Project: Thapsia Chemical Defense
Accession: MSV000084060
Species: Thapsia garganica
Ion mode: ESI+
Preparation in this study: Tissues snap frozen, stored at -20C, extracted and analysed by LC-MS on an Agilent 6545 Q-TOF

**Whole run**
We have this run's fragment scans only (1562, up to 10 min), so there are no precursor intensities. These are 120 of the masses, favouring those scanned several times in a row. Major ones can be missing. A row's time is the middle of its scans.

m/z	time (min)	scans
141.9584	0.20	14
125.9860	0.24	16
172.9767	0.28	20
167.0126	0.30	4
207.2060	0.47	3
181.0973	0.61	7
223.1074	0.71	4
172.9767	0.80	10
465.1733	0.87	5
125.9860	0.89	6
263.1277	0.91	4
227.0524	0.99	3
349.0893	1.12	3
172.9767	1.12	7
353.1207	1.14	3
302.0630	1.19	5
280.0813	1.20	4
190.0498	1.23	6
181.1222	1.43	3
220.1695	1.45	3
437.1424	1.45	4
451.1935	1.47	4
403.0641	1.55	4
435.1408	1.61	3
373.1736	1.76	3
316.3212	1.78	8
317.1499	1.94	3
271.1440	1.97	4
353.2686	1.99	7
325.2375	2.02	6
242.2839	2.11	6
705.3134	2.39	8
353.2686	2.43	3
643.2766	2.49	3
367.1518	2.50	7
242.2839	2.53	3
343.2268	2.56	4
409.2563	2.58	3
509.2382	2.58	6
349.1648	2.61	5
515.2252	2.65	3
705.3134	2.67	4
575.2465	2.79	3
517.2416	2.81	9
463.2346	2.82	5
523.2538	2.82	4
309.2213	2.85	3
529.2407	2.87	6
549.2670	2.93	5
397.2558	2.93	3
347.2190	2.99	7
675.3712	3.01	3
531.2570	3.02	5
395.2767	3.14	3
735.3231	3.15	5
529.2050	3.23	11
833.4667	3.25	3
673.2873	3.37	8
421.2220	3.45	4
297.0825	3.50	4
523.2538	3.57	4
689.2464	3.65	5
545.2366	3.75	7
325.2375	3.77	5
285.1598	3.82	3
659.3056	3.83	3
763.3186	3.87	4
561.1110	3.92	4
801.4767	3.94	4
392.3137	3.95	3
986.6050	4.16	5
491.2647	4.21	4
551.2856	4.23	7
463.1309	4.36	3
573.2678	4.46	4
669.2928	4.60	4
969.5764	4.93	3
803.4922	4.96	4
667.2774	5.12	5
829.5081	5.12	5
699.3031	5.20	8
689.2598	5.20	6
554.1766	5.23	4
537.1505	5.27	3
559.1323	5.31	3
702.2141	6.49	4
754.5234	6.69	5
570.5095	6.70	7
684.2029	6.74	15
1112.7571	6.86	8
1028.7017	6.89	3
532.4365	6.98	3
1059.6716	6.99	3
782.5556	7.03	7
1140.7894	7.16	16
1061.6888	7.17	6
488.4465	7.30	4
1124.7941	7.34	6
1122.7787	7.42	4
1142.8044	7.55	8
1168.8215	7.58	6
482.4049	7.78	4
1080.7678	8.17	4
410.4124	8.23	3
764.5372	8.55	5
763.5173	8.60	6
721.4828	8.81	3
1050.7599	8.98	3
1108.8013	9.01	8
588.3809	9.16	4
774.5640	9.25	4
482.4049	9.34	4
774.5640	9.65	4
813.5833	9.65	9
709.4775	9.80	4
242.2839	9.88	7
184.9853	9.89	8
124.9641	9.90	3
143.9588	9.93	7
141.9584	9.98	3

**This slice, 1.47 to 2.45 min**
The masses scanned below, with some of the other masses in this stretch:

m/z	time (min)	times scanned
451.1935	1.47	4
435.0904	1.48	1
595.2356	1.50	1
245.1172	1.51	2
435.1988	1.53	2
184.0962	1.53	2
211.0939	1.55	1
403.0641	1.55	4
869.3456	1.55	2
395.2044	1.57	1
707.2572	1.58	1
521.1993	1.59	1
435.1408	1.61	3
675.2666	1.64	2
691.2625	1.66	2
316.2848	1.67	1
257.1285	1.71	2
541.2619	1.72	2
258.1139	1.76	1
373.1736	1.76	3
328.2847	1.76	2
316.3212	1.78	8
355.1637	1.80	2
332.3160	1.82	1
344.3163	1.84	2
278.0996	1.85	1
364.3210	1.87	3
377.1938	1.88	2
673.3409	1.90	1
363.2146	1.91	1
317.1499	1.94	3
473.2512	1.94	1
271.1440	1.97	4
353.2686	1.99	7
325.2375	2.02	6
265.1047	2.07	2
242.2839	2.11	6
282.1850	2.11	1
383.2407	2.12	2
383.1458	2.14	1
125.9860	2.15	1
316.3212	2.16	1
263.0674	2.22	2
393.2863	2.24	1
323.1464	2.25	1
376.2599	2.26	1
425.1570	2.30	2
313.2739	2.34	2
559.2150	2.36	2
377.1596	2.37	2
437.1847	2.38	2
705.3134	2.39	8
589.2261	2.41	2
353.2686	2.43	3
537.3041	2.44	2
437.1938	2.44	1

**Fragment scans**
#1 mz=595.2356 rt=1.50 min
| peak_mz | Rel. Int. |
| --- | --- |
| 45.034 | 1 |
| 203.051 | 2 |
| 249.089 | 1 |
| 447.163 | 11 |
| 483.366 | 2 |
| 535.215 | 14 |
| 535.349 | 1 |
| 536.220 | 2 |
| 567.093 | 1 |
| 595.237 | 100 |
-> C27H40NaO13+; most likely C27H40O13 as [M+Na]+. No structure assigned.
Assigned peaks: 595.237: precursor | 447.163: C21H28NaO9+ | 203.051: C6H12NaO6+ | 45.034: C2H5O+

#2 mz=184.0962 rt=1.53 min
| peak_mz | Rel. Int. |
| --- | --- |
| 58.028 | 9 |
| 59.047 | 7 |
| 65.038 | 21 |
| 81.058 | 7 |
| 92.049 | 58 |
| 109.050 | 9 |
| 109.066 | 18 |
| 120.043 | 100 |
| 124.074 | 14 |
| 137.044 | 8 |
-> C9H14NO3+; most likely C9H13NO3 as [M+H]+. No structure assigned.
Assigned peaks: 120.043: C7H6NO+ | 109.066: C7H9O+ loss of C2H5NO2 | 92.049: C6H6N+ loss of C3H8O3 | 65.038: C5H5+ | 58.028: C2H4NO+

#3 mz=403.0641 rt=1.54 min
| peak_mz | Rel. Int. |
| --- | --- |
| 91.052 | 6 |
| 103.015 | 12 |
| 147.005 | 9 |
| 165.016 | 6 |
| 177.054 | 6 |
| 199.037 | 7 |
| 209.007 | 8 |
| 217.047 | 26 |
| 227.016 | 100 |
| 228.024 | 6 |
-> C17H16NaO10+; most likely C17H16O10 as [M+Na]+. No structure assigned.
Assigned peaks: 227.016: C7H8NaO7+ | 217.047: C10H10NaO4+ | 209.007: C9H5O6+ | 177.054: C10H9O3+ | 165.016: C6H6NaO4+ | 147.005: C6H4NaO3+ | 103.015: C5H4NaO+

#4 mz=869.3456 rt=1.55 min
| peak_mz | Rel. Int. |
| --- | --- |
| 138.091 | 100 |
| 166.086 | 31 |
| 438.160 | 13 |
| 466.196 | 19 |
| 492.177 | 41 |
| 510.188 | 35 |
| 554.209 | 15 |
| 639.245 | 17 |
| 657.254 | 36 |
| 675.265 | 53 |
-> C42H53N4O16+; most likely C42H52N4O16 as [M+H]+. No structure assigned.
Assigned peaks: 466.196: C25H28N3O6+ | 166.086: C9H12NO2+ | 138.091: C8H12NO+

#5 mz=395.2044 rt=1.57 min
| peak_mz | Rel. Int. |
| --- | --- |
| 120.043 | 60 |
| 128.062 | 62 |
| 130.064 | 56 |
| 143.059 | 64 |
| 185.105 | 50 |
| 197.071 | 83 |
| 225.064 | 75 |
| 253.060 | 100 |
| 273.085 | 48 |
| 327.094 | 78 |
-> Unassigned.

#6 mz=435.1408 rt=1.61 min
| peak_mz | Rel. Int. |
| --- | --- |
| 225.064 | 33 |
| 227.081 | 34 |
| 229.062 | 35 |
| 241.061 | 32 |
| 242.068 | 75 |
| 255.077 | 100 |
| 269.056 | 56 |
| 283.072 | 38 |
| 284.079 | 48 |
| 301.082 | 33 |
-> Ion formula probably C20H23N2O9+.
Possible structures for C20H22N2O9 [M+H]+ (probability): Glucodichotomine B, O=C(O)c1cc2c([nH]c3ccccc32)c(C(CO)OC2OC(CO)C(O)C(O)C2O)n1 0.38 | not listed 0.62
Assigned peaks: 301.082: C15H13N2O5+ | 284.079: C15H12N2O4+• | 283.072: C15H11N2O4+ | 269.056: C14H9N2O4+ | 255.077: C14H11N2O3+ | 242.068: C13H10N2O3+• | 241.061: C13H9N2O3+ | 229.062: C12H9N2O3+ | 227.081: C13H11N2O2+ | 225.064: C13H9N2O2+

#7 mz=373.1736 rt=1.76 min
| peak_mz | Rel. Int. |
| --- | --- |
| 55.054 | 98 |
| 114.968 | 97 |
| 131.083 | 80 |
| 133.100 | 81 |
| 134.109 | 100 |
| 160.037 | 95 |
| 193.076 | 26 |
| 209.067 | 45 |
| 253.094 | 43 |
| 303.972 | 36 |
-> Fragments with one fitting formula: 55.054 C4H7+.

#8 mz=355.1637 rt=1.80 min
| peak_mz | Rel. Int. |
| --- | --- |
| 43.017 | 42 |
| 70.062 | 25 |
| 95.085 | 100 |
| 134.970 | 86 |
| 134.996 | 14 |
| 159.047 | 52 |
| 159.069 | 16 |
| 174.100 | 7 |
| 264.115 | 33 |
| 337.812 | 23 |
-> Fragments with one fitting formula: 95.085 C7H11+, 43.017 C2H3O+.

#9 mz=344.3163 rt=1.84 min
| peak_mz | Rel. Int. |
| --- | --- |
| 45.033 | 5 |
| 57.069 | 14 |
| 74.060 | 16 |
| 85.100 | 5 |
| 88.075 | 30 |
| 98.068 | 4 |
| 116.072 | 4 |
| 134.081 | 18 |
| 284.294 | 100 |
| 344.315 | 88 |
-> C20H42NO3+; most likely C20H41NO3 as [M+H]+. No structure assigned.
Assigned peaks: 344.315: precursor | 284.294: C18H38NO+ loss of C2H4O2 | 134.081: C5H12NO3+ | 88.075: C4H10NO+ | 85.100: C6H13+ | 74.060: C3H8NO+ | 57.069: C4H9+ | 45.033: C2H5O+

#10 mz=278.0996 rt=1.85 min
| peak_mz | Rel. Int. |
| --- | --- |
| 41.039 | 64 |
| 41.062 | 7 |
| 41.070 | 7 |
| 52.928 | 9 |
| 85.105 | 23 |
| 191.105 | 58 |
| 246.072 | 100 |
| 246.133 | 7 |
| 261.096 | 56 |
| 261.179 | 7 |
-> Ion formula probably C12H17NNaO5+.
Assigned peaks: 261.096: C12H16NNaO4+• | 246.072: C11H13NNaO4+ loss of CH4O | 191.105: C10H16NaO2+ loss of C2HNO3 | 41.039: C3H5+

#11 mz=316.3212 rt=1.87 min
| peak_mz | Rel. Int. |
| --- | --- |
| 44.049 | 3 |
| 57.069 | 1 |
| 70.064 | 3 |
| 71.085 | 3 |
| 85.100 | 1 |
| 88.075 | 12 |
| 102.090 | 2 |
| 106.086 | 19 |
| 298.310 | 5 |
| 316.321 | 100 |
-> The ion is C19H42NO2+. This scan alone may not settle the call.
Possible structures (probability): 2-[2-hydroxyethyl(pentadecyl)amino]ethanol, CCCCCCCCCCCCCCCN(CCO)CCO as [M+H]+ 0.43 | FA 19:0, CCCCCCCCCCCCCCCCCCC(=O)O as [M+NH4]+ 0.03 | not listed 0.54
Assigned peaks: 316.321: precursor | 298.310: C19H40NO+ loss of H2O | 106.086: C4H12NO2+ | 88.075: C4H10NO+ | 71.085: C5H11+ | 70.064: C4H8N+ | 57.069: C4H9+ | 44.049: C2H6N+

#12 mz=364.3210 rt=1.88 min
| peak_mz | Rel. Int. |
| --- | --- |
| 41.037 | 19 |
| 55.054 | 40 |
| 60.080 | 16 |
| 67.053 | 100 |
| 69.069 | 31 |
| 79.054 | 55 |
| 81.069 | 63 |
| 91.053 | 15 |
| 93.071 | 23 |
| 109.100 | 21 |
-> C23H42NO2+; most likely C23H42NO2 as [M]+. No structure assigned.
Assigned peaks: 109.100: C8H13+ | 93.071: C7H9+ | 91.053: C7H7+ | 81.069: C6H9+ | 79.054: C6H7+ | 69.069: C5H9+ | 67.053: C5H7+ | 60.080: C3H10N+ | 55.054: C4H7+

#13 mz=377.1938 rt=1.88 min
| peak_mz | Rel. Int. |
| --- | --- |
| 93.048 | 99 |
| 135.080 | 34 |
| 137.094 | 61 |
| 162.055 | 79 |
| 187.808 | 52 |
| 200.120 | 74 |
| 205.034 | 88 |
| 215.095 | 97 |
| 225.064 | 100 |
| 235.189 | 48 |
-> Unknown.

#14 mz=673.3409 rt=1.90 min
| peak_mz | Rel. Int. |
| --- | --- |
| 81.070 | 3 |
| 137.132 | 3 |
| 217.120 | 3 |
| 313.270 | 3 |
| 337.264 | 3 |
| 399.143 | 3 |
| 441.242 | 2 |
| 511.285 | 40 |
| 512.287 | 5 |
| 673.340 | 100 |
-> Losses from the precursor: C6H10O5 to 511.285. Fragments with one fitting formula: 137.132 C10H17+, 81.070 C6H9+.

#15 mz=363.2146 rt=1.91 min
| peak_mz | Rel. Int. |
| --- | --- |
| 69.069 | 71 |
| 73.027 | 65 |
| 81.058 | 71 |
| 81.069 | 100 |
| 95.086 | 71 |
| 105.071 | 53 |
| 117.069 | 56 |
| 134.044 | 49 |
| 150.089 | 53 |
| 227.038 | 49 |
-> Ion formula probably C19H32NaO5+. Another ion of the same compound would help confirm this.

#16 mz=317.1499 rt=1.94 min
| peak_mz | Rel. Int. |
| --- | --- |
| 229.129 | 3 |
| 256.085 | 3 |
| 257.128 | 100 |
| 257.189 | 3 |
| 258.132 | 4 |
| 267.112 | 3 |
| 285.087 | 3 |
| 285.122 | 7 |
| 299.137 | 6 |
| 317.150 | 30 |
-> Ion formula probably C17H21N2O4+.
Assigned peaks: 317.150: precursor | 299.137: C17H19N2O3+ loss of H2O | 285.122: C16H17N2O3+ loss of CH4O | 257.128: C15H17N2O2+ loss of C2H4O2

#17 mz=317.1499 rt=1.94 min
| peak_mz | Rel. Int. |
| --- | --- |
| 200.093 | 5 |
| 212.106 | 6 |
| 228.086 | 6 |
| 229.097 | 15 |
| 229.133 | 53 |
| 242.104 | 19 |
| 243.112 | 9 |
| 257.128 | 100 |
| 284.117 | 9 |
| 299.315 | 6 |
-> C17H21N2O4+; most likely C17H20N2O4 as [M+H]+. No structure assigned.
Assigned peaks: 257.128: C15H17N2O2+ loss of C2H4O2 | 243.112: C14H15N2O2+ loss of C3H6O2 | 242.104: C14H14N2O2+• | 229.133: C14H17N2O+ loss of C3H4O3 | 229.097: C13H13N2O2+ loss of C4H8O2 | 212.106: C14H14NO+

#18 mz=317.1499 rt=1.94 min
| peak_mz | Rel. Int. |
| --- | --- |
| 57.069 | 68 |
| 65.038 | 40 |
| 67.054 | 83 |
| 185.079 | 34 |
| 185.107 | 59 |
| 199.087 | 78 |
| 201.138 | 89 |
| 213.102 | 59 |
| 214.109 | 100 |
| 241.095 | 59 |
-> Ion formula probably C17H21N2O4+.
Assigned peaks: 241.095: C14H13N2O2+ loss of C3H8O2 | 214.109: C13H14N2O+• | 213.102: C13H13N2O+ | 201.138: C13H17N2+ | 199.087: C12H11N2O+ | 185.107: C12H13N2+ | 185.079: C9H13O4+ | 67.054: C5H7+ | 65.038: C5H5+ | 57.069: C4H9+

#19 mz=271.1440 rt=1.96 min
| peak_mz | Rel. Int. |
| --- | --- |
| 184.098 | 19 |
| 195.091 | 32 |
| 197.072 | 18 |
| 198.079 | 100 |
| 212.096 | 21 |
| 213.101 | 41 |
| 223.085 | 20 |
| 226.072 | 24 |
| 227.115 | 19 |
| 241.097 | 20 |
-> Ion formula probably C16H19N2O2+.
Assigned peaks: 241.097: C14H13N2O2+ loss of C2H6 | 223.085: C14H11N2O+ | 213.101: C13H13N2O+ loss of C3H6O | 212.096: C13H12N2O+• | 198.079: C12H10N2O+• | 195.091: C13H11N2+ loss of C3H8O2 | 184.098: C12H12N2+•

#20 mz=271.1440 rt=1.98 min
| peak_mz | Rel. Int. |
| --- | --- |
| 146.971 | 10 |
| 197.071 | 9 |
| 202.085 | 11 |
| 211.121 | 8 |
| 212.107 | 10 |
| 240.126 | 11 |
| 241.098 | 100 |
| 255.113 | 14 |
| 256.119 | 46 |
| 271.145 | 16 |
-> Ion formula probably C16H19N2O2+.
Assigned peaks: 271.145: precursor | 256.119: C15H16N2O2+• | 255.113: C15H15N2O2+ loss of CH4 | 241.098: C14H13N2O2+ loss of C2H6 | 240.126: C15H16N2O+• | 212.107: C14H14NO+ loss of C2H5NO | 211.121: C14H15N2+ loss of C2H4O2 | 202.085: C12H12NO2+ loss of C4H7N | 197.071: C12H9N2O+ loss of C4H10O

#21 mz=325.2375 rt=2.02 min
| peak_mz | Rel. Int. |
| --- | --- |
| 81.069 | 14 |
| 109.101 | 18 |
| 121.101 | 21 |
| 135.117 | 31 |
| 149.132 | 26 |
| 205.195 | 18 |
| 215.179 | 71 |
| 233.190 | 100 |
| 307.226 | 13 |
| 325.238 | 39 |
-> Likely the lipid MG 16:3 (C19H32O4, [M+H]+).
Assigned peaks: 325.238: precursor | 307.226: C19H31O3+ loss of H2O | 233.190: C16H25O+ loss of C3H8O3 | 215.179: C16H23+ | 205.195: C15H25+ | 149.132: C11H17+ | 135.117: C10H15+ | 121.101: C9H13+ | 109.101: C8H13+ | 81.069: C6H9+

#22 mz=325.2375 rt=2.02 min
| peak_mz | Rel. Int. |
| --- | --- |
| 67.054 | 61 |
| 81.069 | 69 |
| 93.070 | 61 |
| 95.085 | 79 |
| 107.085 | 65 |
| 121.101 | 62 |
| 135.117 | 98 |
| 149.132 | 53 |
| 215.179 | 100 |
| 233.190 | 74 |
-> Likely the lipid MG 16:3 (C19H32O4, [M+H]+).
Assigned peaks: 233.190: C16H25O+ loss of C3H8O3 | 215.179: C16H23+ | 149.132: C11H17+ | 135.117: C10H15+ | 121.101: C9H13+ | 107.085: C8H11+ | 95.085: C7H11+ | 93.070: C7H9+ | 81.069: C6H9+ | 67.054: C5H7+

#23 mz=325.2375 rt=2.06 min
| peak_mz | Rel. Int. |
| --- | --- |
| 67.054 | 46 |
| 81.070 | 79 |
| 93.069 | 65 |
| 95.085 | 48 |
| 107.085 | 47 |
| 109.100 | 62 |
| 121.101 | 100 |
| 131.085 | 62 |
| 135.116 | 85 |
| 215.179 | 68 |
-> Likely the lipid MG 16:3 (C19H32O4, [M+H]+).
Assigned peaks: 215.179: C16H23+ | 135.116: C10H15+ | 131.085: C10H11+ | 121.101: C9H13+ | 109.100: C8H13+ | 107.085: C8H11+ | 95.085: C7H11+ | 93.069: C7H9+ | 81.070: C6H9+ | 67.054: C5H7+

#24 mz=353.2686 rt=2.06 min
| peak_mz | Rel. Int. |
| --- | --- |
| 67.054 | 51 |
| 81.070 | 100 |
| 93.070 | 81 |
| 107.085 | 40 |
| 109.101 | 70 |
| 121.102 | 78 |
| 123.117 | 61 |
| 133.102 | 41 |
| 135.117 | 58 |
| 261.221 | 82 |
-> The ion is C21H37O4+.
Assigned peaks: 261.221: C18H29O+ loss of C3H8O3 | 135.117: C10H15+ | 133.102: C10H13+ | 123.117: C9H15+ | 121.102: C9H13+ | 109.101: C8H13+ | 107.085: C8H11+ | 93.070: C7H9+ | 81.070: C6H9+ | 67.054: C5H7+

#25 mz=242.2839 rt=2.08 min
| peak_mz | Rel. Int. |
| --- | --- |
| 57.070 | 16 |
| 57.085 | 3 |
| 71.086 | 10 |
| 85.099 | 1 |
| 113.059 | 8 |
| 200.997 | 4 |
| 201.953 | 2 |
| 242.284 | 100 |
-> The ion is C16H36N+. This scan alone may not settle the call.
Assigned peaks: 242.284: precursor | 71.086: C5H11+ | 57.070: C4H9+

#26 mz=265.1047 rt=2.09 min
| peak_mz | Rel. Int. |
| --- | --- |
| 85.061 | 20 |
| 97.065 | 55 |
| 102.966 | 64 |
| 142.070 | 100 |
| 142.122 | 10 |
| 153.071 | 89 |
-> Ion formula probably C12H18NaO5+. This scan alone may not settle the call. Some main peaks are unassigned, so the spectrum may be mixed.

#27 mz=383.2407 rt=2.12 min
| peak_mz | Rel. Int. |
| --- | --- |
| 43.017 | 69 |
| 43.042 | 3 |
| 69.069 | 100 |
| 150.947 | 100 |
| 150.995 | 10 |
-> The ion is C19H36NaO6+. Another ion of the same compound would help confirm this.
Assigned peaks: 69.069: C5H9+ | 43.017: C2H3O+

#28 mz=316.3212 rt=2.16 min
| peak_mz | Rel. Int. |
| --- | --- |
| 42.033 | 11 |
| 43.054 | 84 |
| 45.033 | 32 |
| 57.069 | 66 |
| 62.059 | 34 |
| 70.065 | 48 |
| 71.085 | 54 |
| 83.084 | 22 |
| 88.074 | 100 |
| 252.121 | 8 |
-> C19H42NO2+; most likely C19H41NO2 as [M+H]+. No structure assigned. Class: Organonitrogen compounds.
Possible structures for C19H41NO2 [M+H]+ (probability): 2-[2-hydroxyethyl(pentadecyl)amino]ethanol, CCCCCCCCCCCCCCCN(CCO)CCO 0.44 | 2-[2-hydroxyethyl(13-methyltetradecyl)amino]ethanol, CC(C)CCCCCCCCCCCCN(CCO)CCO 0.04 | not listed 0.52
Assigned peaks: 71.085: C5H11+ | 70.065: C4H8N+ | 62.059: C2H8NO+ | 57.069: C4H9+ | 45.033: C2H5O+ | 43.054: C3H7+ | 42.033: C2H4N+

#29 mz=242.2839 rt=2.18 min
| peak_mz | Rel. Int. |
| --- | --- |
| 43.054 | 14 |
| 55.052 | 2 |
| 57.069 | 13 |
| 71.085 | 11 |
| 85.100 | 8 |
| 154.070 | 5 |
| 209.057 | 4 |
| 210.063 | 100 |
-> The ion is C16H36N+. Some main peaks are unassigned, so the spectrum may be mixed.

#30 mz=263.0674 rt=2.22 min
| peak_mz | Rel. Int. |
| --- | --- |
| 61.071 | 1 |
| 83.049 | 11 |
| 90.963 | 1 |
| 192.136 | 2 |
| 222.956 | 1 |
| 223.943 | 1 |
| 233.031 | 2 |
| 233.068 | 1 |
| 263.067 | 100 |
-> [M+Na]+ of C15H12O3; best candidate, uncertain: Methyl 2-benzoylbenzoate, COC(=O)c1ccccc1C(=O)c1ccccc1. This scan alone may not settle the call.
Possible structures for C15H12O3 [M+Na]+ (probability): Methyl 2-benzoylbenzoate, COC(=O)c1ccccc1C(=O)c1ccccc1 0.55 | not listed 0.45
Assigned peaks: 263.067: precursor | 83.049: C5H7O+

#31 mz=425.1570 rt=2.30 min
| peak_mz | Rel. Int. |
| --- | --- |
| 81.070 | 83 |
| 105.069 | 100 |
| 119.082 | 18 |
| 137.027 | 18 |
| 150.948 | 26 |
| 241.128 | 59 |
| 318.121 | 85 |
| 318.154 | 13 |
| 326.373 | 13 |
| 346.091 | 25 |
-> Ion formula probably C22H26NaO7+. This scan alone may not settle the call.
Assigned peaks: 318.121: C19H19NaO3+• | 105.069: C8H9+ | 81.070: C6H9+

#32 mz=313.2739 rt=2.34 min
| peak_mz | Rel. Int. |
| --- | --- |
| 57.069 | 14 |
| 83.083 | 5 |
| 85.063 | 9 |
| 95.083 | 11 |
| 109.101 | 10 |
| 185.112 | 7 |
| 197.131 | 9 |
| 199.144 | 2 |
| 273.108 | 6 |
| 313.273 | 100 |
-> The ion is C19H37O3+.

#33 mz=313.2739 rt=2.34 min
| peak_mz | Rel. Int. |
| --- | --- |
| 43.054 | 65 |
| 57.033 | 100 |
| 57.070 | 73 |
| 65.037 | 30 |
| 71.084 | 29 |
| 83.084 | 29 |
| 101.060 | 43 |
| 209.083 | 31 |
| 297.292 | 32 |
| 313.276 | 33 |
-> Ion formula probably C19H37O3+.
Assigned peaks: 313.276: precursor | 101.060: C5H9O2+ | 83.084: C6H11+ | 71.084: C5H11+ | 65.037: C5H5+ | 57.070: C4H9+ | 57.033: C3H5O+ | 43.054: C3H7+

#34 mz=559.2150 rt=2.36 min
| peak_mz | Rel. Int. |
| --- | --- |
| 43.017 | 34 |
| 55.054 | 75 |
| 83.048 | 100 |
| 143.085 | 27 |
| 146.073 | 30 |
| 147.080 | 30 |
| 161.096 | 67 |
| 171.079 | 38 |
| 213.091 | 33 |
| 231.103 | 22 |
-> C27H36NaO11+; most likely C27H36O11 as [M+Na]+. No structure assigned.
Assigned peaks: 231.103: C14H15O3+ | 213.091: C14H13O2+ | 171.079: C12H11O+ | 161.096: C11H13O+ | 147.080: C10H11O+ | 146.073: C10H10O+• | 143.085: C11H11+ | 83.048: C5H7O+ | 55.054: C4H7+ | 43.017: C2H3O+

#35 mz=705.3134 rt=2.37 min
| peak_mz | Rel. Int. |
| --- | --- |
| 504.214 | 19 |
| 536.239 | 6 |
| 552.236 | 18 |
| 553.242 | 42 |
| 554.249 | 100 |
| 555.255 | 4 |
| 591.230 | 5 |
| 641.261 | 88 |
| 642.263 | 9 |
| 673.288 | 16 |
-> Tentative formulas, best first: C38H49N4O5S2+ 0.20. Losses from the precursor: CH4O to 673.288.

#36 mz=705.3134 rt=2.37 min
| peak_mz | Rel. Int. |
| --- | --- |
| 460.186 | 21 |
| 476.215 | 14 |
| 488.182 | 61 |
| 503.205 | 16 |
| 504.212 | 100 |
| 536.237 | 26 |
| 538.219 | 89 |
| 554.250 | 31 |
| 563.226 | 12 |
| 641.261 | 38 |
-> Tentative formulas, best first: C38H49N4O5S2+ 0.25.

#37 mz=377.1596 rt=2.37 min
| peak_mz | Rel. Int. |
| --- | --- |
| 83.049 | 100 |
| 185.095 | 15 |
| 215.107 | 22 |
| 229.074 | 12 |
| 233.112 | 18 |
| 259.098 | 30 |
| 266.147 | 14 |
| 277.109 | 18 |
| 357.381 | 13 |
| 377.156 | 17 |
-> C20H25O7+; most likely C20H24O7 as [M+H]+. No structure assigned.
Possible structures for C20H26O8 [M+H-H2O]+ (probability): Niveusin a, C=C1C(=O)OC2C=C(CO)C3(O)CC(O)C(C)(CC(OC(=O)C(C)=CC)C12)O3 0.15 | not listed 0.85
Assigned peaks: 377.156: precursor | 259.098: C15H15O4+ | 215.107: C14H15O2+ | 185.095: C13H13O+ | 83.049: C5H7O+

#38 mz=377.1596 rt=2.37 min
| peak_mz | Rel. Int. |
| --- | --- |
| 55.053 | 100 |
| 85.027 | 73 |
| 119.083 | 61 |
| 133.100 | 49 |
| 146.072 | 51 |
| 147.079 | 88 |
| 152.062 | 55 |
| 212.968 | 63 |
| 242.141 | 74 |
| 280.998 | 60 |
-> C20H25O7+; most likely C20H24O7 as [M+H]+. No structure assigned.

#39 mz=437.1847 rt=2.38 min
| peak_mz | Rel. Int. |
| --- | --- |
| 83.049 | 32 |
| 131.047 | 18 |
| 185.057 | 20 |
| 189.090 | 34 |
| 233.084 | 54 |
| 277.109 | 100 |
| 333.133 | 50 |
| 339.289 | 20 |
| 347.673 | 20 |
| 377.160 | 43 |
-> Not annotated.

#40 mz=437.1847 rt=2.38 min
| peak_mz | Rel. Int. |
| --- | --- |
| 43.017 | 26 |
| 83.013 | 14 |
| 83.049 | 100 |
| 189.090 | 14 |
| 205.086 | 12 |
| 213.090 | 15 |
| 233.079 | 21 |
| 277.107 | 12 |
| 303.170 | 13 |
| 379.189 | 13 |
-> Tentative formulas, best first: C20H29N4O5S+ 0.08. Fragments with one fitting formula: 83.013 C4H3O2+, 43.017 C2H3O+.

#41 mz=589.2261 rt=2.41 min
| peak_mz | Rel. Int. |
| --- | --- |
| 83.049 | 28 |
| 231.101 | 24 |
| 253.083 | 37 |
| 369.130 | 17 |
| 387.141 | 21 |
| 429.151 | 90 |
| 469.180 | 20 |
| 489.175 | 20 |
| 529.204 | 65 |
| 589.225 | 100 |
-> C28H38NaO12+; most likely C28H38O12 as [M+Na]+. No structure assigned.
Possible structures for C28H38O12 [M+Na]+ (probability): CC=C(C)C(=O)OC1C(C)=C2C(C1OC(C)=O)C(C)(OC(C)=O)CC(OC(=O)CCC)C1(O)C2OC(=O)C1(C)O 0.43 | CC=C(C)C(=O)OC1C(C)=C2C(C1O)C(C)(OC(C)=O)CC(OC(=O)CCC)C1(O)C2OC(=O)C1(C)OC(C)=O (in silico) 0.03 | not listed 0.54
Assigned peaks: 589.225: precursor | 529.204: C26H34NaO10+ loss of C2H4O2 | 469.180: C24H30NaO8+ | 231.101: C14H15O3+ | 83.049: C5H7O+

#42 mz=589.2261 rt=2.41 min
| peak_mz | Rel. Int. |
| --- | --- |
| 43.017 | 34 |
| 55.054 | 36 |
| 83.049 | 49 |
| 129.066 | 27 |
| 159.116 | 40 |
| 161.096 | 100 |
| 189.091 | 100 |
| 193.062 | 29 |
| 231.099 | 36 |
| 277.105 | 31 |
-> C28H38NaO12+; most likely C28H38O12 as [M+Na]+. No structure assigned. Another ion of the same compound would help confirm this.
Assigned peaks: 193.062: C12H10NaO+ | 189.091: C12H13O2+ | 161.096: C11H13O+ | 159.116: C12H15+ | 83.049: C5H7O+ | 55.054: C4H7+ | 43.017: C2H3O+

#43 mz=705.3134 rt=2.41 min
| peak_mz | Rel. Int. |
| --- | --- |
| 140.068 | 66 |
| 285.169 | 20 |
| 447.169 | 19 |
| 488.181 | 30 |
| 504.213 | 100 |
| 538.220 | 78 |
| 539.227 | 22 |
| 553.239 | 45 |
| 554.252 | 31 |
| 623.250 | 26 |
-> Tentative formulas, best first: C38H49N4O5S2+ 0.25.

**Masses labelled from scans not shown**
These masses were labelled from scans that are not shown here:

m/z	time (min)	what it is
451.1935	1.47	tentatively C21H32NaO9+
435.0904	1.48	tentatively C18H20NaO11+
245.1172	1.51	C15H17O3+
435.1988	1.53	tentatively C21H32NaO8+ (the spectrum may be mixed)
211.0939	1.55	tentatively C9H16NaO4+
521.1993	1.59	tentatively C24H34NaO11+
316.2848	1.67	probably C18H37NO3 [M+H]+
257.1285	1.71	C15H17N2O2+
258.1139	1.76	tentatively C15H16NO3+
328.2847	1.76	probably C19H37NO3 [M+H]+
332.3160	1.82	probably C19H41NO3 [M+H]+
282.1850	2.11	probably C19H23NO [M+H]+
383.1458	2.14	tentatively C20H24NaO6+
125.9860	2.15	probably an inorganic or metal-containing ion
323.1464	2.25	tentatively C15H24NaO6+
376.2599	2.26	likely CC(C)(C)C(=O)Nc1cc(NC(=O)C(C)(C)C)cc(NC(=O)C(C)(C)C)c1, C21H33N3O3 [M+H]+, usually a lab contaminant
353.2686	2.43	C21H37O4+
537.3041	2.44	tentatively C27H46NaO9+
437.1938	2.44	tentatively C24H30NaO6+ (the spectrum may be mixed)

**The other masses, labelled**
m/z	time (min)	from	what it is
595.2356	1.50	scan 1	probably C27H40O13 [M+Na]+
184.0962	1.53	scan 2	probably C9H13NO3 [M+H]+
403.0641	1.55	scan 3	probably C17H16O10 [M+Na]+
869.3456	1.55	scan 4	probably C42H52N4O16 [M+H]+
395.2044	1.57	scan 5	no label
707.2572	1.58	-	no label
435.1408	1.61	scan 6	tentatively C20H23N2O9+
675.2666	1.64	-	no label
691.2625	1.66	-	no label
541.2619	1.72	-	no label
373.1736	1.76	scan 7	no label
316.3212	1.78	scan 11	probably C19H42NO2+
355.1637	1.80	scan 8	no label
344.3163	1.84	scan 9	probably C20H41NO3 [M+H]+
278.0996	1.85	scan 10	tentatively C12H17NNaO5+
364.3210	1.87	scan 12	probably C23H42NO2 [M]+
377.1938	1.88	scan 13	no label
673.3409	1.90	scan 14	no label
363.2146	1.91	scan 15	tentatively C19H32NaO5+
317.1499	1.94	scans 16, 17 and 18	probably C17H20N2O4 [M+H]+
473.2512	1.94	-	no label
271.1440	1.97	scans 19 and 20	tentatively C16H19N2O2+
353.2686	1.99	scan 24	C21H37O4+
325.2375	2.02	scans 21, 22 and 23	likely MG 16:3, C19H32O4 [M+H]+
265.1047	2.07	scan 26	tentatively C12H18NaO5+ (the spectrum may be mixed)
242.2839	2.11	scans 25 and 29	probably C16H36N+
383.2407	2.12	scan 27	probably C19H36NaO6+
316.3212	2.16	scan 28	probably C19H41NO2 [M+H]+
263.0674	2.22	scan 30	tentatively Methyl 2-benzoylbenzoate, C15H12O3 [M+Na]+, usually a lab contaminant
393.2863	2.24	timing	probably [M+NH4]+ of the molecule that gives 376.2599 (C21H33N3O3), usually a lab contaminant
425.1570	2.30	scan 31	tentatively C22H26NaO7+
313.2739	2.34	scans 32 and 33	probably C19H37O3+
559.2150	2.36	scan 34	probably C27H36O11 [M+Na]+
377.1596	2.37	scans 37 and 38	probably C20H24O7 [M+H]+
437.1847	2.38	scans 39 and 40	no label
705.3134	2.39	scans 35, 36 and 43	no label
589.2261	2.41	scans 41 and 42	probably C28H38O12 [M+Na]+

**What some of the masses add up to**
- At 2.26 min, 2 masses probably come from one molecule, likely CC(C)(C)C(=O)Nc1cc(NC(=O)C(C)(C)C)cc(NC(=O)C(C)(C)C)c1 (C21H33N3O3), usually a lab contaminant: 376.2599 [M+H]+ and 393.2863 [M+NH4]+.